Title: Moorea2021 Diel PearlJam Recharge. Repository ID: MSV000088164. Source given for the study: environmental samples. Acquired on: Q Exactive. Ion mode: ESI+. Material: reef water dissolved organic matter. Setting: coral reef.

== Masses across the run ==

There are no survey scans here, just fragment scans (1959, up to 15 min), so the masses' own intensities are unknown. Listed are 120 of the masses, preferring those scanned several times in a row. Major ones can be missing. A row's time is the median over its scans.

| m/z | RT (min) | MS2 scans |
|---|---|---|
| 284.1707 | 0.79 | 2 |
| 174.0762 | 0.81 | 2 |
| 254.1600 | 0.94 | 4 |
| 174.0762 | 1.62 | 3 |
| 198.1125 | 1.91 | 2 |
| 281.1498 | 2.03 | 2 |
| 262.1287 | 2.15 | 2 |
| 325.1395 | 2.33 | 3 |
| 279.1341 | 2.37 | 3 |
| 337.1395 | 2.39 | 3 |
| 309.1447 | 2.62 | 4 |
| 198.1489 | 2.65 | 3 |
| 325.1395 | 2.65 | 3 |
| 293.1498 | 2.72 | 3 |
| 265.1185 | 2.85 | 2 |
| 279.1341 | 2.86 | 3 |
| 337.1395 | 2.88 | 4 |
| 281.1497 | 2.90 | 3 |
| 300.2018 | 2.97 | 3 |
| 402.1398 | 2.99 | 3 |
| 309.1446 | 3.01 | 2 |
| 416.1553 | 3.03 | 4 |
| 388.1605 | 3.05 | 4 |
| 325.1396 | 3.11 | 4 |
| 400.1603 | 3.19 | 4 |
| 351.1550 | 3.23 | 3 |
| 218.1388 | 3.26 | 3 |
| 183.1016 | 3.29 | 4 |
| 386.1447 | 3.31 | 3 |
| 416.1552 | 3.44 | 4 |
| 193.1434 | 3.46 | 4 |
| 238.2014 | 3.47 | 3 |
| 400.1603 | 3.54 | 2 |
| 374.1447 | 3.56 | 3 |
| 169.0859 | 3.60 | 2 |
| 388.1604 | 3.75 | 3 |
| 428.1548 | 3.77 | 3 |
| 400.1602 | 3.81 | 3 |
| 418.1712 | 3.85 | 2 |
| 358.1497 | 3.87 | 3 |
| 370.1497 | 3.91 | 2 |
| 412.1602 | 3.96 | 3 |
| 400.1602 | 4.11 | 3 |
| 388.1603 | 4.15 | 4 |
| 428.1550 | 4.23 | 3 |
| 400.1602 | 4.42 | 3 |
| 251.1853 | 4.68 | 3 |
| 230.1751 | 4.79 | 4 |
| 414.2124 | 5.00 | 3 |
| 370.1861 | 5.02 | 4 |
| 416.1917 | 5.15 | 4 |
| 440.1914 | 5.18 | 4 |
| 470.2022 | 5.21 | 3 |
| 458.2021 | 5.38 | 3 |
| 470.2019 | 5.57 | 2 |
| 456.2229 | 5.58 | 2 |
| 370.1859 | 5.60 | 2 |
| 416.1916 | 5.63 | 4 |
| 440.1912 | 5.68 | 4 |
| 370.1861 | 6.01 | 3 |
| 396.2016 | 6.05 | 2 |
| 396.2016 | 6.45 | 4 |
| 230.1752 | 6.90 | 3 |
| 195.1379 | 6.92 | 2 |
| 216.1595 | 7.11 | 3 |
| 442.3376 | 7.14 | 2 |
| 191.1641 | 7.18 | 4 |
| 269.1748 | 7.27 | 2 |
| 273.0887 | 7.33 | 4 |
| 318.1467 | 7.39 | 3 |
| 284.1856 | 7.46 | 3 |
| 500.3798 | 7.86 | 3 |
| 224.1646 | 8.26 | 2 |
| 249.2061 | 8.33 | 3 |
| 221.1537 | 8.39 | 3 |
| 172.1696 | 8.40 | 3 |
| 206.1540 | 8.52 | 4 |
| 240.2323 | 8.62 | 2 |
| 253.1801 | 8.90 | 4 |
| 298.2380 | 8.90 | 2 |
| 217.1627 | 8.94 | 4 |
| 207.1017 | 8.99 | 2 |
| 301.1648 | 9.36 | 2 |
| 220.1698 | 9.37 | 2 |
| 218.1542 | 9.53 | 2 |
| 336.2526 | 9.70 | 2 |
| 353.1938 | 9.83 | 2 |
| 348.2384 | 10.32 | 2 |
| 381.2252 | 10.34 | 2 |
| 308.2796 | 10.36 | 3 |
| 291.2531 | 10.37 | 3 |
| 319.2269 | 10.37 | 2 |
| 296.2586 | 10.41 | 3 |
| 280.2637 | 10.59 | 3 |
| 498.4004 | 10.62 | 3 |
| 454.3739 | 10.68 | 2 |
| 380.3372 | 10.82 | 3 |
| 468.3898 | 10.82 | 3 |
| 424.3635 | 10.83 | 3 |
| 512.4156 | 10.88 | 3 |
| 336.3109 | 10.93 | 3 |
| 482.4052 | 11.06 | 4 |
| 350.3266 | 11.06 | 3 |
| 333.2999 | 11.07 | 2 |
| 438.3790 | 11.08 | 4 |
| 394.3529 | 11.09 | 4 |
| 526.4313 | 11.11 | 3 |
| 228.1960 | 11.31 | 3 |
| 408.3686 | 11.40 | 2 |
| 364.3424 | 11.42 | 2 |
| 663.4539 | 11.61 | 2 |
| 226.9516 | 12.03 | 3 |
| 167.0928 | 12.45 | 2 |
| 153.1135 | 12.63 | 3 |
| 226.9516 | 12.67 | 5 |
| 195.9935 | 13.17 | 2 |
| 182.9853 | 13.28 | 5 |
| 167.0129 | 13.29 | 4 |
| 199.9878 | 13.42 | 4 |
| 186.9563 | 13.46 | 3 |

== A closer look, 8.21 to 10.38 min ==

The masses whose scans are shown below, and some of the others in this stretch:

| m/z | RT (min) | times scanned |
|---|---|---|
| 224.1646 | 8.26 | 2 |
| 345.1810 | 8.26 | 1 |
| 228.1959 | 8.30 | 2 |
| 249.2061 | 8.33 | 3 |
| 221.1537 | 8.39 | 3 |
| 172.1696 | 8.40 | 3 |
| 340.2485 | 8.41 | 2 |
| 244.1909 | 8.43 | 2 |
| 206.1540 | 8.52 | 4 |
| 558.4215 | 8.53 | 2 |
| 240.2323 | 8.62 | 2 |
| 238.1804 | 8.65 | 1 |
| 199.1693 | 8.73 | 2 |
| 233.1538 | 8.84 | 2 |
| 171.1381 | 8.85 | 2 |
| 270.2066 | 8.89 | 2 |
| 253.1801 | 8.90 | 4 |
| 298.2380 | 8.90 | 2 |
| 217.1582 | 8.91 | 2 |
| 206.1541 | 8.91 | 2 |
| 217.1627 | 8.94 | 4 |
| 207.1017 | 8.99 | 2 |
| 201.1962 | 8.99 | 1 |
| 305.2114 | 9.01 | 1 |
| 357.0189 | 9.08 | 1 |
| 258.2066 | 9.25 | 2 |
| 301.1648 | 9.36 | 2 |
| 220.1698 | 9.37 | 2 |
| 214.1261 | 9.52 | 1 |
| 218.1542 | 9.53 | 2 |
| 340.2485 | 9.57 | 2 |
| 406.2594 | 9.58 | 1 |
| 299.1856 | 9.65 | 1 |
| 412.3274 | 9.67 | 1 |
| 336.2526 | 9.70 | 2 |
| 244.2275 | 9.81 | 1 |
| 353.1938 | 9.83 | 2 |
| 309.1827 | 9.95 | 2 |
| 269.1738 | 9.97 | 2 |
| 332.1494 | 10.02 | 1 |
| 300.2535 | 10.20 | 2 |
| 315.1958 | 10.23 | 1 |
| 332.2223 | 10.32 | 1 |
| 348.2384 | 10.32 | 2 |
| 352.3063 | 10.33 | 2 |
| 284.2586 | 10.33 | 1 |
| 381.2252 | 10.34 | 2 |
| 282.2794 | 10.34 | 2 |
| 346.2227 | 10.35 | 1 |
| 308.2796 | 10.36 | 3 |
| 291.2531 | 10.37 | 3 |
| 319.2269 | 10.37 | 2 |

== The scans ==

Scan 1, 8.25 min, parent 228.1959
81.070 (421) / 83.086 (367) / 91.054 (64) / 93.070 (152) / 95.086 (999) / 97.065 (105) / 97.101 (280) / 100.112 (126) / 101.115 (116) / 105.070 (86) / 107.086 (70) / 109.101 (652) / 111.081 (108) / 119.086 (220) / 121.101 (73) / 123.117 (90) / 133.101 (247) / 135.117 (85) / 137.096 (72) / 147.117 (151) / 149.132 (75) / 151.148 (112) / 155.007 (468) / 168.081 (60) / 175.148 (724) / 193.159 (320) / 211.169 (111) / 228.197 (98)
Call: Ion formula C13H26NO2+; adduct and structure open. Class: Fatty Acyls.
Annotated peaks:
- 81.070 = C6H9+
- 83.086 = C6H11+
- 91.054 = C7H7+
- 93.070 = C7H9+
- 95.086 = C7H11+
- 97.065 = C6H9O+
- 97.101 = C7H13+
- 100.112 = C6H14N+
- 105.070 = C8H9+
- 107.086 = C8H11+
- 109.101 = C8H13+
- 111.081 = C7H11O+
- 119.086 = C9H11+
- 121.101 = C9H13+
- 123.117 = C9H15+
- 133.101 = C10H13+
- 135.117 = C10H15+
- 147.117 = C11H15+
- 149.132 = C11H17+
- 151.148 = C11H19+ loss of C2H7NO2
- 175.148 = C13H19+ loss of 2 H2O + NH3
- 193.159 = C13H21O+ loss of H2O + NH3
- 211.169 = C13H23O2+ loss of NH3
- 228.197 = C13H26NO2+ (precursor)

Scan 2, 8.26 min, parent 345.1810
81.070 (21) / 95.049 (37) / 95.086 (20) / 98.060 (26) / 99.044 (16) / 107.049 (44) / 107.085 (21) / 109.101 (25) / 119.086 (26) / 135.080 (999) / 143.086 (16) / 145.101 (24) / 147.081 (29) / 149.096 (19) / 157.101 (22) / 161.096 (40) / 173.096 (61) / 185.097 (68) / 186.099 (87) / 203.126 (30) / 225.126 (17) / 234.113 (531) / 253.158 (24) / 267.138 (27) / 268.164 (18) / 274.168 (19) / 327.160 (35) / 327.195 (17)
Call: Ion formula C19H25N2O4+; adduct and structure open.
Annotated peaks:
- 107.049 = C7H7O+
- 135.080 = C9H11O+
- 161.096 = C11H13O+
- 173.096 = C12H13O+
- 185.097 = C13H13O+
- 234.113 = C13H16NO3+

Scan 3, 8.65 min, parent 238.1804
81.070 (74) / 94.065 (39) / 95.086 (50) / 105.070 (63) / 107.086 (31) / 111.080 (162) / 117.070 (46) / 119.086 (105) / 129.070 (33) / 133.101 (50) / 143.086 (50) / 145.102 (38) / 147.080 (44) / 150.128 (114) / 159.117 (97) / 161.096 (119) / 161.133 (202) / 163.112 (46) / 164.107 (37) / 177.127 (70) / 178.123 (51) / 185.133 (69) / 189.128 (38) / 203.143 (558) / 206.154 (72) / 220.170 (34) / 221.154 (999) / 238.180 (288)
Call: Ion formula C14H24NO2+; adduct and structure open.
Annotated peaks:
- 81.070 = C6H9+
- 95.086 = C7H11+
- 105.070 = C8H9+
- 111.080 = C7H11O+
- 117.070 = C9H9+
- 119.086 = C9H11+
- 133.101 = C10H13+
- 143.086 = C11H11+
- 150.128 = C10H16N+ loss of C4H8O2
- 159.117 = C12H15+
- 161.096 = C11H13O+
- 161.133 = C12H17+ loss of C2H7NO2
- 163.112 = C11H15O+ loss of C3H9NO
- 177.127 = C12H17O+ loss of C2H7NO
- 178.123 = C11H16NO+ loss of C3H8O
- 185.133 = C14H17+ loss of 2 H2O + NH3
- 203.143 = C14H19O+ loss of H2O + NH3
- 206.154 = C13H20NO+ loss of CH4O
- 221.154 = C14H21O2+ loss of NH3
- 238.180 = C14H24NO2+ (precursor)

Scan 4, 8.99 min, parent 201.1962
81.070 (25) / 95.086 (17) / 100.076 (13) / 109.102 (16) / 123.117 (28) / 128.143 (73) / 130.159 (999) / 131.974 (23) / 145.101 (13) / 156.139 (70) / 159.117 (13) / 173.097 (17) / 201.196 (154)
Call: Likely formula C11H24N2O ([M+H]+, ion C11H25N2O+).
Annotated peaks:
- 128.143 = C8H18N+ loss of C3H7NO
- 130.159 = C8H20N+ loss of C3H5NO
- 156.139 = C9H18NO+ loss of C2H7N
- 201.196 = C11H25N2O+ (precursor)

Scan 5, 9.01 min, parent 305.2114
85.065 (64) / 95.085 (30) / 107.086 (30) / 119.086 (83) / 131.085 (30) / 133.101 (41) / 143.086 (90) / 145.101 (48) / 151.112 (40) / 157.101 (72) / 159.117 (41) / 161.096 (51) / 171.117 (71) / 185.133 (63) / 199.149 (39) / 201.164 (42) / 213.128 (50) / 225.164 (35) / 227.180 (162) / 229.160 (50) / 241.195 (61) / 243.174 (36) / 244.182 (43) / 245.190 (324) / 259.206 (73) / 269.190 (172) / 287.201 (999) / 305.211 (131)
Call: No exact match. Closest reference: hydroxyprogesterone, CC(=O)C1(O)CCC2C3CCC4=CC(=O)CCC4(C)C3CCC21C ([M+H]+ 331.2268), shifted by -26.0157 (-C2H2). That gives C19H28O3 ([M+H]+). Treat the relationship as a lead only.
Annotated peaks:
- 119.086 = C9H11+
- 131.085 = C10H11+
- 133.101 = C10H13+
- 145.101 = C11H13+
- 151.112 = C10H15O+
- 157.101 = C12H13+
- 159.117 = C12H15+
- 171.117 = C13H15+
- 185.133 = C14H17+
- 199.149 = C15H19+
- 225.164 = C17H21+
- 227.180 = C17H23+ loss of C2H6O3
- 229.160 = C16H21O+ loss of C3H8O2
- 241.195 = C18H25+ loss of CH2O2 + H2O
- 243.174 = C17H23O+ loss of C2H6O2
- 245.190 = C17H25O+ loss of C2H4O2
- 259.206 = C18H27O+ loss of CH2O2
- 269.190 = C19H25O+ loss of 2 H2O
- 287.201 = C19H27O2+ loss of H2O
- 305.211 = C19H29O3+ (precursor)

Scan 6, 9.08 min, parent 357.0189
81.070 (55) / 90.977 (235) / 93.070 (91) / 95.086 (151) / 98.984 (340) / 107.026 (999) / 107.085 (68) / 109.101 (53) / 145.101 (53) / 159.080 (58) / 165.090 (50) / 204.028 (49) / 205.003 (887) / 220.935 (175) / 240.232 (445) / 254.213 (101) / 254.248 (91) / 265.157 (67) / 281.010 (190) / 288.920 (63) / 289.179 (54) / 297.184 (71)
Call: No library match. No formula scored well. Small ions: 145.101 C11H13+, 109.101 C8H13+, 95.086 C7H11+, 93.070 C7H9+, 81.070 C6H9+.

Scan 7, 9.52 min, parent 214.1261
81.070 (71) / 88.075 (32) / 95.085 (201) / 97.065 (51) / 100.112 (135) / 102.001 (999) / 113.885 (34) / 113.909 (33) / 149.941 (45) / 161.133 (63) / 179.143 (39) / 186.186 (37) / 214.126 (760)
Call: [M+H]+ of C11H19NOS: Octhilinone, CCCCCCCCn1sccc1=O.
Annotated peaks:
- 81.070 = C6H9+
- 95.085 = C7H11+
- 97.065 = C6H9O+
- 100.112 = C6H14N+
- 102.001 = C3H4NOS+
- 214.126 = C11H20NOS+ (precursor)
Structure candidates for C11H19NOS [M+H]+, most likely first:
- 90% Octhilinone, CCCCCCCCn1sccc1=O
- 10% other

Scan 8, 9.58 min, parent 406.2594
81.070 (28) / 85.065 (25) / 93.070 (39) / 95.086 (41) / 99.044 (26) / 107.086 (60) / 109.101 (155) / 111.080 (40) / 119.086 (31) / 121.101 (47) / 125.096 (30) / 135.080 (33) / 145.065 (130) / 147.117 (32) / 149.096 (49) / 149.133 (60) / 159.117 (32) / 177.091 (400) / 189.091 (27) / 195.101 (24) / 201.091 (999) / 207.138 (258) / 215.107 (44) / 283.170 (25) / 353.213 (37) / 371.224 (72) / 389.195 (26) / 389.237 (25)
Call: Ion formula C23H36NO5+; adduct and structure open.
Annotated peaks:
- 95.086 = C7H11+
- 107.086 = C8H11+
- 109.101 = C8H13+
- 111.080 = C7H11O+
- 121.101 = C9H13+
- 145.065 = C10H9O+
- 149.096 = C10H13O+
- 149.133 = C11H17+
- 177.091 = C11H13O2+
- 201.091 = C13H13O2+
- 207.138 = C13H19O2+
- 215.107 = C14H15O2+

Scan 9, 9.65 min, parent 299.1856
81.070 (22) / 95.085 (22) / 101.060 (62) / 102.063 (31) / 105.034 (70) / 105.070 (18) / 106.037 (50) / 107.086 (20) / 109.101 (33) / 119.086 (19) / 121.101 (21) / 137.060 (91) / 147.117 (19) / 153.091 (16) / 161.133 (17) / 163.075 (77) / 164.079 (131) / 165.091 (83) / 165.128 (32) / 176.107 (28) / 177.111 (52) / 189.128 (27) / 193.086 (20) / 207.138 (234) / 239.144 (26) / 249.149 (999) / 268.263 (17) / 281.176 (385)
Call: Tentative composition C16H27O5+.
Annotated peaks:
- 101.060 = C5H9O2+
- 105.034 = C7H5O+
- 137.060 = C8H9O2+
- 163.075 = C10H11O2+
- 165.091 = C10H13O2+
- 207.138 = C13H19O2+ loss of C3H8O3
- 249.149 = C15H21O3+
- 281.176 = C16H25O4+ loss of H2O

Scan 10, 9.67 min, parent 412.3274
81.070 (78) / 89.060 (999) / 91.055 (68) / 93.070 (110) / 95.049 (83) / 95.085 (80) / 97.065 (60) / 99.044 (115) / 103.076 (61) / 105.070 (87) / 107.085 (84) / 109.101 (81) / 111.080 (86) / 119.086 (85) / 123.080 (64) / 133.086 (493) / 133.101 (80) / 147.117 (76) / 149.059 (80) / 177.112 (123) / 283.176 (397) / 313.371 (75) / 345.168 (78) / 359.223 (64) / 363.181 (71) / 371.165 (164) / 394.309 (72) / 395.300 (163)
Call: Likely formula C20H42O7 ([M+NH4]+, ion C20H46NO7+). Class: Organooxygen compounds.
Annotated peaks:
- 81.070 = C6H9+
- 89.060 = C4H9O2+
- 91.055 = C7H7+
- 93.070 = C7H9+
- 95.049 = C6H7O+
- 95.085 = C7H11+
- 97.065 = C6H9O+
- 99.044 = C5H7O2+
- 103.076 = C5H11O2+
- 105.070 = C8H9+
- 107.085 = C8H11+
- 109.101 = C8H13+
- 111.080 = C7H11O+
- 119.086 = C9H11+
- 123.080 = C8H11O+
- 133.086 = C6H13O3+
- 133.101 = C10H13+
- 147.117 = C11H15+
- 149.059 = C9H9O2+
- 177.112 = C8H17O4+
- 283.176 = C12H27O7+
- 395.300 = C20H43O7+ loss of NH3
Structure candidates for C20H42O7 [M+NH4]+, most likely first:
- 43% CCCCCCCCOCCOCCOCCOCCOCCOCCO
- 57% other

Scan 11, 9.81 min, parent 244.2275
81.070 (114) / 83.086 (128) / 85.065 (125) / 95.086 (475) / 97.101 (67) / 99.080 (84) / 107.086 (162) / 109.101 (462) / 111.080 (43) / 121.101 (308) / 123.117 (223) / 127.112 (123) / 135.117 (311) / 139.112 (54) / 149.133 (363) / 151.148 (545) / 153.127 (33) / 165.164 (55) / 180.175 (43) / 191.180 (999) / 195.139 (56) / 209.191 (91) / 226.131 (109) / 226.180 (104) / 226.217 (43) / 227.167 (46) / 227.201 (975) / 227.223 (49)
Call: Ion formula C14H30NO2+; adduct and structure open.
Annotated peaks:
- 81.070 = C6H9+
- 83.086 = C6H11+
- 85.065 = C5H9O+
- 95.086 = C7H11+
- 97.101 = C7H13+
- 99.080 = C6H11O+
- 107.086 = C8H11+
- 109.101 = C8H13+
- 111.080 = C7H11O+
- 121.101 = C9H13+
- 123.117 = C9H15+
- 127.112 = C8H15O+
- 149.133 = C11H17+
- 151.148 = C11H19+
- 165.164 = C12H21+
- 180.175 = C12H22N+
- 191.180 = C14H23+ loss of 2 H2O + NH3
- 209.191 = C14H25O+ loss of H2O + NH3
- 226.217 = C14H28NO+ loss of H2O
- 227.201 = C14H27O2+ loss of NH3

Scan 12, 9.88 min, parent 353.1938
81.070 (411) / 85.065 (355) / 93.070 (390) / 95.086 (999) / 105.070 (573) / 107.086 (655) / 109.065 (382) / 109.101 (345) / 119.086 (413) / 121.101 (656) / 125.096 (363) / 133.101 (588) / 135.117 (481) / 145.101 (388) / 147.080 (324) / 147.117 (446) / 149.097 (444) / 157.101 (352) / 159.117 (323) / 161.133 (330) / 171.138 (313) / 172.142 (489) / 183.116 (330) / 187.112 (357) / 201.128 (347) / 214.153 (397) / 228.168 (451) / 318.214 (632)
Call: Likely formula C17H30O6 ([M+Na]+, ion C17H30NaO6+). Another ion of the same compound would help confirm this.
Annotated peaks:
- 81.070 = C6H9+
- 85.065 = C5H9O+
- 93.070 = C7H9+
- 95.086 = C7H11+
- 105.070 = C8H9+
- 107.086 = C8H11+
- 109.065 = C7H9O+
- 109.101 = C8H13+
- 119.086 = C9H11+
- 121.101 = C9H13+
- 125.096 = C8H13O+
- 133.101 = C10H13+
- 135.117 = C10H15+
- 145.101 = C11H13+
- 147.080 = C10H11O+
- 147.117 = C11H15+
- 149.097 = C10H13O+
- 157.101 = C12H13+
- 159.117 = C12H15+
- 161.133 = C12H17+
- 171.138 = C10H19O2+
- 187.112 = C13H15O+
- 201.128 = C14H17O+

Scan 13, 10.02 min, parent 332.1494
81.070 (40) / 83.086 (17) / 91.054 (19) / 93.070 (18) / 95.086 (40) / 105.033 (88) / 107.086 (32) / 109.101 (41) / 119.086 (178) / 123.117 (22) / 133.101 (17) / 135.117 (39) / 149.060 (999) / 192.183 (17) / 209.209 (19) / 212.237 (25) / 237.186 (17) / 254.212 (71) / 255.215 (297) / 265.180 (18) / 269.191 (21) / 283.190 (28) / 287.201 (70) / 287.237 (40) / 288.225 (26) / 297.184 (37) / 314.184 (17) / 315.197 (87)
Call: Ion formula C18H22NO5+; adduct and structure open.
Annotated peaks:
- 95.086 = C7H11+
- 105.033 = C7H5O+
- 109.101 = C8H13+
- 119.086 = C9H11+
- 149.060 = C9H9O2+

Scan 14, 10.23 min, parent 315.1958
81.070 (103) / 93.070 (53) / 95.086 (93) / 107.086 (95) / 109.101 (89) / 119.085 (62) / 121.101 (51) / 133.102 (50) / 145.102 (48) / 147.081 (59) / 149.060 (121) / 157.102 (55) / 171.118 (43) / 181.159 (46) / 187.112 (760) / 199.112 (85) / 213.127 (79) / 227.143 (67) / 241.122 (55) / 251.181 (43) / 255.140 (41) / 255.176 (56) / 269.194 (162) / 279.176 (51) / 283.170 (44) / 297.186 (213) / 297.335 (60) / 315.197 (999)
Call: Ion formula C20H27O3+; adduct and structure open.
Annotated peaks:
- 81.070 = C6H9+
- 93.070 = C7H9+
- 95.086 = C7H11+
- 107.086 = C8H11+
- 109.101 = C8H13+
- 119.085 = C9H11+
- 121.101 = C9H13+
- 133.102 = C10H13+
- 145.102 = C11H13+
- 147.081 = C10H11O+
- 149.060 = C9H9O2+
- 157.102 = C12H13+
- 171.118 = C13H15+
- 181.159 = C12H21O+
- 187.112 = C13H15O+
- 199.112 = C14H15O+
- 213.127 = C15H17O+
- 227.143 = C16H19O+ loss of C4H8O2
- 241.122 = C16H17O2+ loss of C4H10O
- 251.181 = C19H23+ loss of CH2O2 + H2O
- 283.170 = C19H23O2+ loss of CH4O
- 297.186 = C20H25O2+ loss of H2O
- 315.197 = C20H27O3+ (precursor)

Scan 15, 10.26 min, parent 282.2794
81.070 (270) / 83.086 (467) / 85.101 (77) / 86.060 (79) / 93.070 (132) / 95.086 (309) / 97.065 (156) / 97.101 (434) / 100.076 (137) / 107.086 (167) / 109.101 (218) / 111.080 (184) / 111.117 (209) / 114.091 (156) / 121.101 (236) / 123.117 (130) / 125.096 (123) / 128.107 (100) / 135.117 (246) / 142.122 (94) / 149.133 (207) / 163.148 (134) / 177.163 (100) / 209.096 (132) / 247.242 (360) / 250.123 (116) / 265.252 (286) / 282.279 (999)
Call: Ion formula C18H36NO+; adduct and structure open.
Annotated peaks:
- 81.070 = C6H9+
- 83.086 = C6H11+
- 85.101 = C6H13+
- 86.060 = C4H8NO+
- 93.070 = C7H9+
- 95.086 = C7H11+
- 97.065 = C6H9O+
- 97.101 = C7H13+
- 100.076 = C5H10NO+
- 107.086 = C8H11+
- 109.101 = C8H13+
- 111.080 = C7H11O+
- 111.117 = C8H15+
- 114.091 = C6H12NO+
- 121.101 = C9H13+
- 123.117 = C9H15+
- 125.096 = C8H13O+
- 128.107 = C7H14NO+
- 135.117 = C10H15+
- 142.122 = C8H16NO+
- 149.133 = C11H17+
- 247.242 = C18H31+ loss of H2O + NH3
- 265.252 = C18H33O+ loss of NH3
- 282.279 = C18H36NO+ (precursor)

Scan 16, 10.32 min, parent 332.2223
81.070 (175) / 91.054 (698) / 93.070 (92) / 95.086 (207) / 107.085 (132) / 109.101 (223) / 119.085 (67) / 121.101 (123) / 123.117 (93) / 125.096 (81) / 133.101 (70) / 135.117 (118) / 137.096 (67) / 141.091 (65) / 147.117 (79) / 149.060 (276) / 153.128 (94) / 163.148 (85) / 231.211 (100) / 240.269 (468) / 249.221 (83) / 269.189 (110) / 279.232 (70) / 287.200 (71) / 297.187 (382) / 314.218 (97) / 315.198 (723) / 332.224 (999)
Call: Ion formula C20H30NO3+; adduct and structure open.
Annotated peaks:
- 81.070 = C6H9+
- 91.054 = C7H7+
- 93.070 = C7H9+
- 95.086 = C7H11+
- 107.085 = C8H11+
- 109.101 = C8H13+
- 119.085 = C9H11+
- 121.101 = C9H13+
- 123.117 = C9H15+
- 125.096 = C8H13O+
- 133.101 = C10H13+
- 135.117 = C10H15+
- 137.096 = C9H13O+
- 141.091 = C8H13O2+
- 147.117 = C11H15+
- 149.060 = C9H9O2+
- 153.128 = C10H17O+
- 163.148 = C12H19+
- 231.211 = C17H27+
- 249.221 = C17H29O+ loss of C3HNO2
- 269.189 = C19H25O+ loss of CH5NO2
- 287.200 = C19H27O2+ loss of CH3NO
- 332.224 = C20H30NO3+ (precursor)

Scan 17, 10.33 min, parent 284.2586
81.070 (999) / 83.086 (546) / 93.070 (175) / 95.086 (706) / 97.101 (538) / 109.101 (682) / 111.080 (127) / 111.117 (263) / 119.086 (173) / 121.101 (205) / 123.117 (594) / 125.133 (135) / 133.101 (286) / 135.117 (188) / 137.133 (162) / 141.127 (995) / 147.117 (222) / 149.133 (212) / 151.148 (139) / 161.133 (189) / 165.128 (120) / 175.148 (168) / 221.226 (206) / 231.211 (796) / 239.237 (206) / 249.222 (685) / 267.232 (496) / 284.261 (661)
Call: Ion formula C17H34NO2+; adduct and structure open.
Annotated peaks:
- 81.070 = C6H9+
- 83.086 = C6H11+
- 93.070 = C7H9+
- 95.086 = C7H11+
- 97.101 = C7H13+
- 109.101 = C8H13+
- 111.080 = C7H11O+
- 111.117 = C8H15+
- 119.086 = C9H11+
- 121.101 = C9H13+
- 123.117 = C9H15+
- 125.133 = C9H17+
- 133.101 = C10H13+
- 135.117 = C10H15+
- 137.133 = C10H17+
- 141.127 = C9H17O+
- 147.117 = C11H15+
- 149.133 = C11H17+
- 151.148 = C11H19+
- 221.226 = C16H29+ loss of CH5NO2
- 231.211 = C17H27+ loss of 2 H2O + NH3
- 239.237 = C16H31O+ loss of CH3NO
- 249.222 = C17H29O+ loss of H2O + NH3
- 267.232 = C17H31O2+ loss of NH3
- 284.261 = C17H34NO2+ (precursor)

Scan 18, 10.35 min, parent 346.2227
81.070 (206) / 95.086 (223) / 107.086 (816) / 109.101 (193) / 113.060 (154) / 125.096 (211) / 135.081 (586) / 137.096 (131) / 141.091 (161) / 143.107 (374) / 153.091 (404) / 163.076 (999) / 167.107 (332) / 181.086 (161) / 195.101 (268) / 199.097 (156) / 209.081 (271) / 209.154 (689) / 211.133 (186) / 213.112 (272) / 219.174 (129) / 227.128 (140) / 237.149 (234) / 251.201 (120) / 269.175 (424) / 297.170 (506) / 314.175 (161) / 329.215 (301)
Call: Likely formula C17H28O6 ([M+NH4]+, ion C17H32NO6+).
Annotated peaks:
- 81.070 = C6H9+
- 95.086 = C7H11+
- 107.086 = C8H11+
- 109.101 = C8H13+
- 113.060 = C6H9O2+
- 125.096 = C8H13O+
- 135.081 = C9H11O+
- 137.096 = C9H13O+
- 141.091 = C8H13O2+
- 143.107 = C8H15O2+
- 153.091 = C9H13O2+
- 163.076 = C10H11O2+
- 167.107 = C10H15O2+
- 181.086 = C10H13O3+
- 199.097 = C10H15O4+
- 209.154 = C13H21O2+
- 211.133 = C12H19O3+
- 213.112 = C11H17O4+
- 219.174 = C15H23O+
- 227.128 = C12H19O4+
- 237.149 = C14H21O3+
- 251.201 = C16H27O2+ loss of CH5NO4
- 269.175 = C15H25O4+ loss of C2H7NO2
- 297.170 = C16H25O5+

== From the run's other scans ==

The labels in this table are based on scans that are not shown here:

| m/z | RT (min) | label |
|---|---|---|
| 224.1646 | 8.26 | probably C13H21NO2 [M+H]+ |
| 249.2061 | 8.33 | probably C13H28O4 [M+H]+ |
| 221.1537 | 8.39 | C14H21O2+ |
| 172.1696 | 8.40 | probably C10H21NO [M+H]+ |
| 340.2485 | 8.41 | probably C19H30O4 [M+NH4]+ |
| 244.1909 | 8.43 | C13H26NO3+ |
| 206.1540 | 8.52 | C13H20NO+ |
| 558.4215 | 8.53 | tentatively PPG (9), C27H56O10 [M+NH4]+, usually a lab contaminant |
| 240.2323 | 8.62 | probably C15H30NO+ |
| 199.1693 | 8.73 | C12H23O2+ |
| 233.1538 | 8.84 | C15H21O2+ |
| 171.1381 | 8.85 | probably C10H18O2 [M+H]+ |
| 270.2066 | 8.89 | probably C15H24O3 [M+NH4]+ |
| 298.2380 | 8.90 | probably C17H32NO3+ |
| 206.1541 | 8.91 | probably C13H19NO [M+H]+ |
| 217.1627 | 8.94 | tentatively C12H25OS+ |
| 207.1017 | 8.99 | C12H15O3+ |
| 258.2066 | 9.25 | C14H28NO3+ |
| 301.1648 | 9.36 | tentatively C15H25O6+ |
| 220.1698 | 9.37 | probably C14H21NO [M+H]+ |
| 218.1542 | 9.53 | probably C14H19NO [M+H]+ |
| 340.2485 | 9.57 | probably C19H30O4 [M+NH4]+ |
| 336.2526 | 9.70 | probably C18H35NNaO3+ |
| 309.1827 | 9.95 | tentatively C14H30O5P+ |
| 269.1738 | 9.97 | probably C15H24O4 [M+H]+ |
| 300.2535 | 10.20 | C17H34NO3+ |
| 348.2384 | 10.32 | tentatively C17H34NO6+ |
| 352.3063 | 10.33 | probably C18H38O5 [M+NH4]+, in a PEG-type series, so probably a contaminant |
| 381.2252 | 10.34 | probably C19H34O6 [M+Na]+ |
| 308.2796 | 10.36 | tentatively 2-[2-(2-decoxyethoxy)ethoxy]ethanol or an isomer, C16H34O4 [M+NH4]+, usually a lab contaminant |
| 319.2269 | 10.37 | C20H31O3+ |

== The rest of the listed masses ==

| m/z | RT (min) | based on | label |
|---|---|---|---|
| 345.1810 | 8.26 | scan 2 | C19H25N2O4+ |
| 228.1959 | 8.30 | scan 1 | C13H26NO2+ |
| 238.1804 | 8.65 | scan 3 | C14H24NO2+ |
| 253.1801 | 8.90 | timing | probably [M+H]+ of the molecule that gives 270.2066 (C15H24O3) |
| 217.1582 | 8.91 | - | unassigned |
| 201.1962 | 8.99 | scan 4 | probably C11H24N2O [M+H]+ |
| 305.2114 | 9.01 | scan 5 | probably C19H28O3 [M+H]+ |
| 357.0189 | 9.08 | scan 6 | unassigned |
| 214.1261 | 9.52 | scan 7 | Octhilinone, C11H19NOS [M+H]+, usually a lab contaminant |
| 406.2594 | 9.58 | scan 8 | C23H36NO5+ |
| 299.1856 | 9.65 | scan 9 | tentatively C16H27O5+ |
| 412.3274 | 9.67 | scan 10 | probably C20H42O7 [M+NH4]+ |
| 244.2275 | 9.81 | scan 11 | C14H30NO2+ |
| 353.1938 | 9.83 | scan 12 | probably C17H30O6 [M+Na]+ |
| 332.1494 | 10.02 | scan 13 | C18H22NO5+ |
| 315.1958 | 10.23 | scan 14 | C20H27O3+ |
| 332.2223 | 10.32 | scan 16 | C20H30NO3+ |
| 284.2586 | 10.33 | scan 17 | C17H34NO2+ |
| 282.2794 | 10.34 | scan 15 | C18H36NO+ |
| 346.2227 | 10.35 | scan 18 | probably C17H28O6 [M+NH4]+ |
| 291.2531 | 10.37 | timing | probably [M+H]+ of the molecule that gives 308.2796 (tentatively 2-[2-(2-decoxyethoxy)ethoxy]ethanol or an isomer), usually a lab contaminant |

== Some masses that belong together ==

- At 8.89 min, 2 masses probably come from one molecule, C15H24O3: 270.2066 [M+NH4]+ and 253.1801 [M+H]+.
- At 10.36 min, 2 masses probably come from one molecule, tentatively 2-[2-(2-decoxyethoxy)ethoxy]ethanol or an isomer (C16H34O4), usually a lab contaminant: 308.2796 [M+NH4]+ and 291.2531 [M+H]+.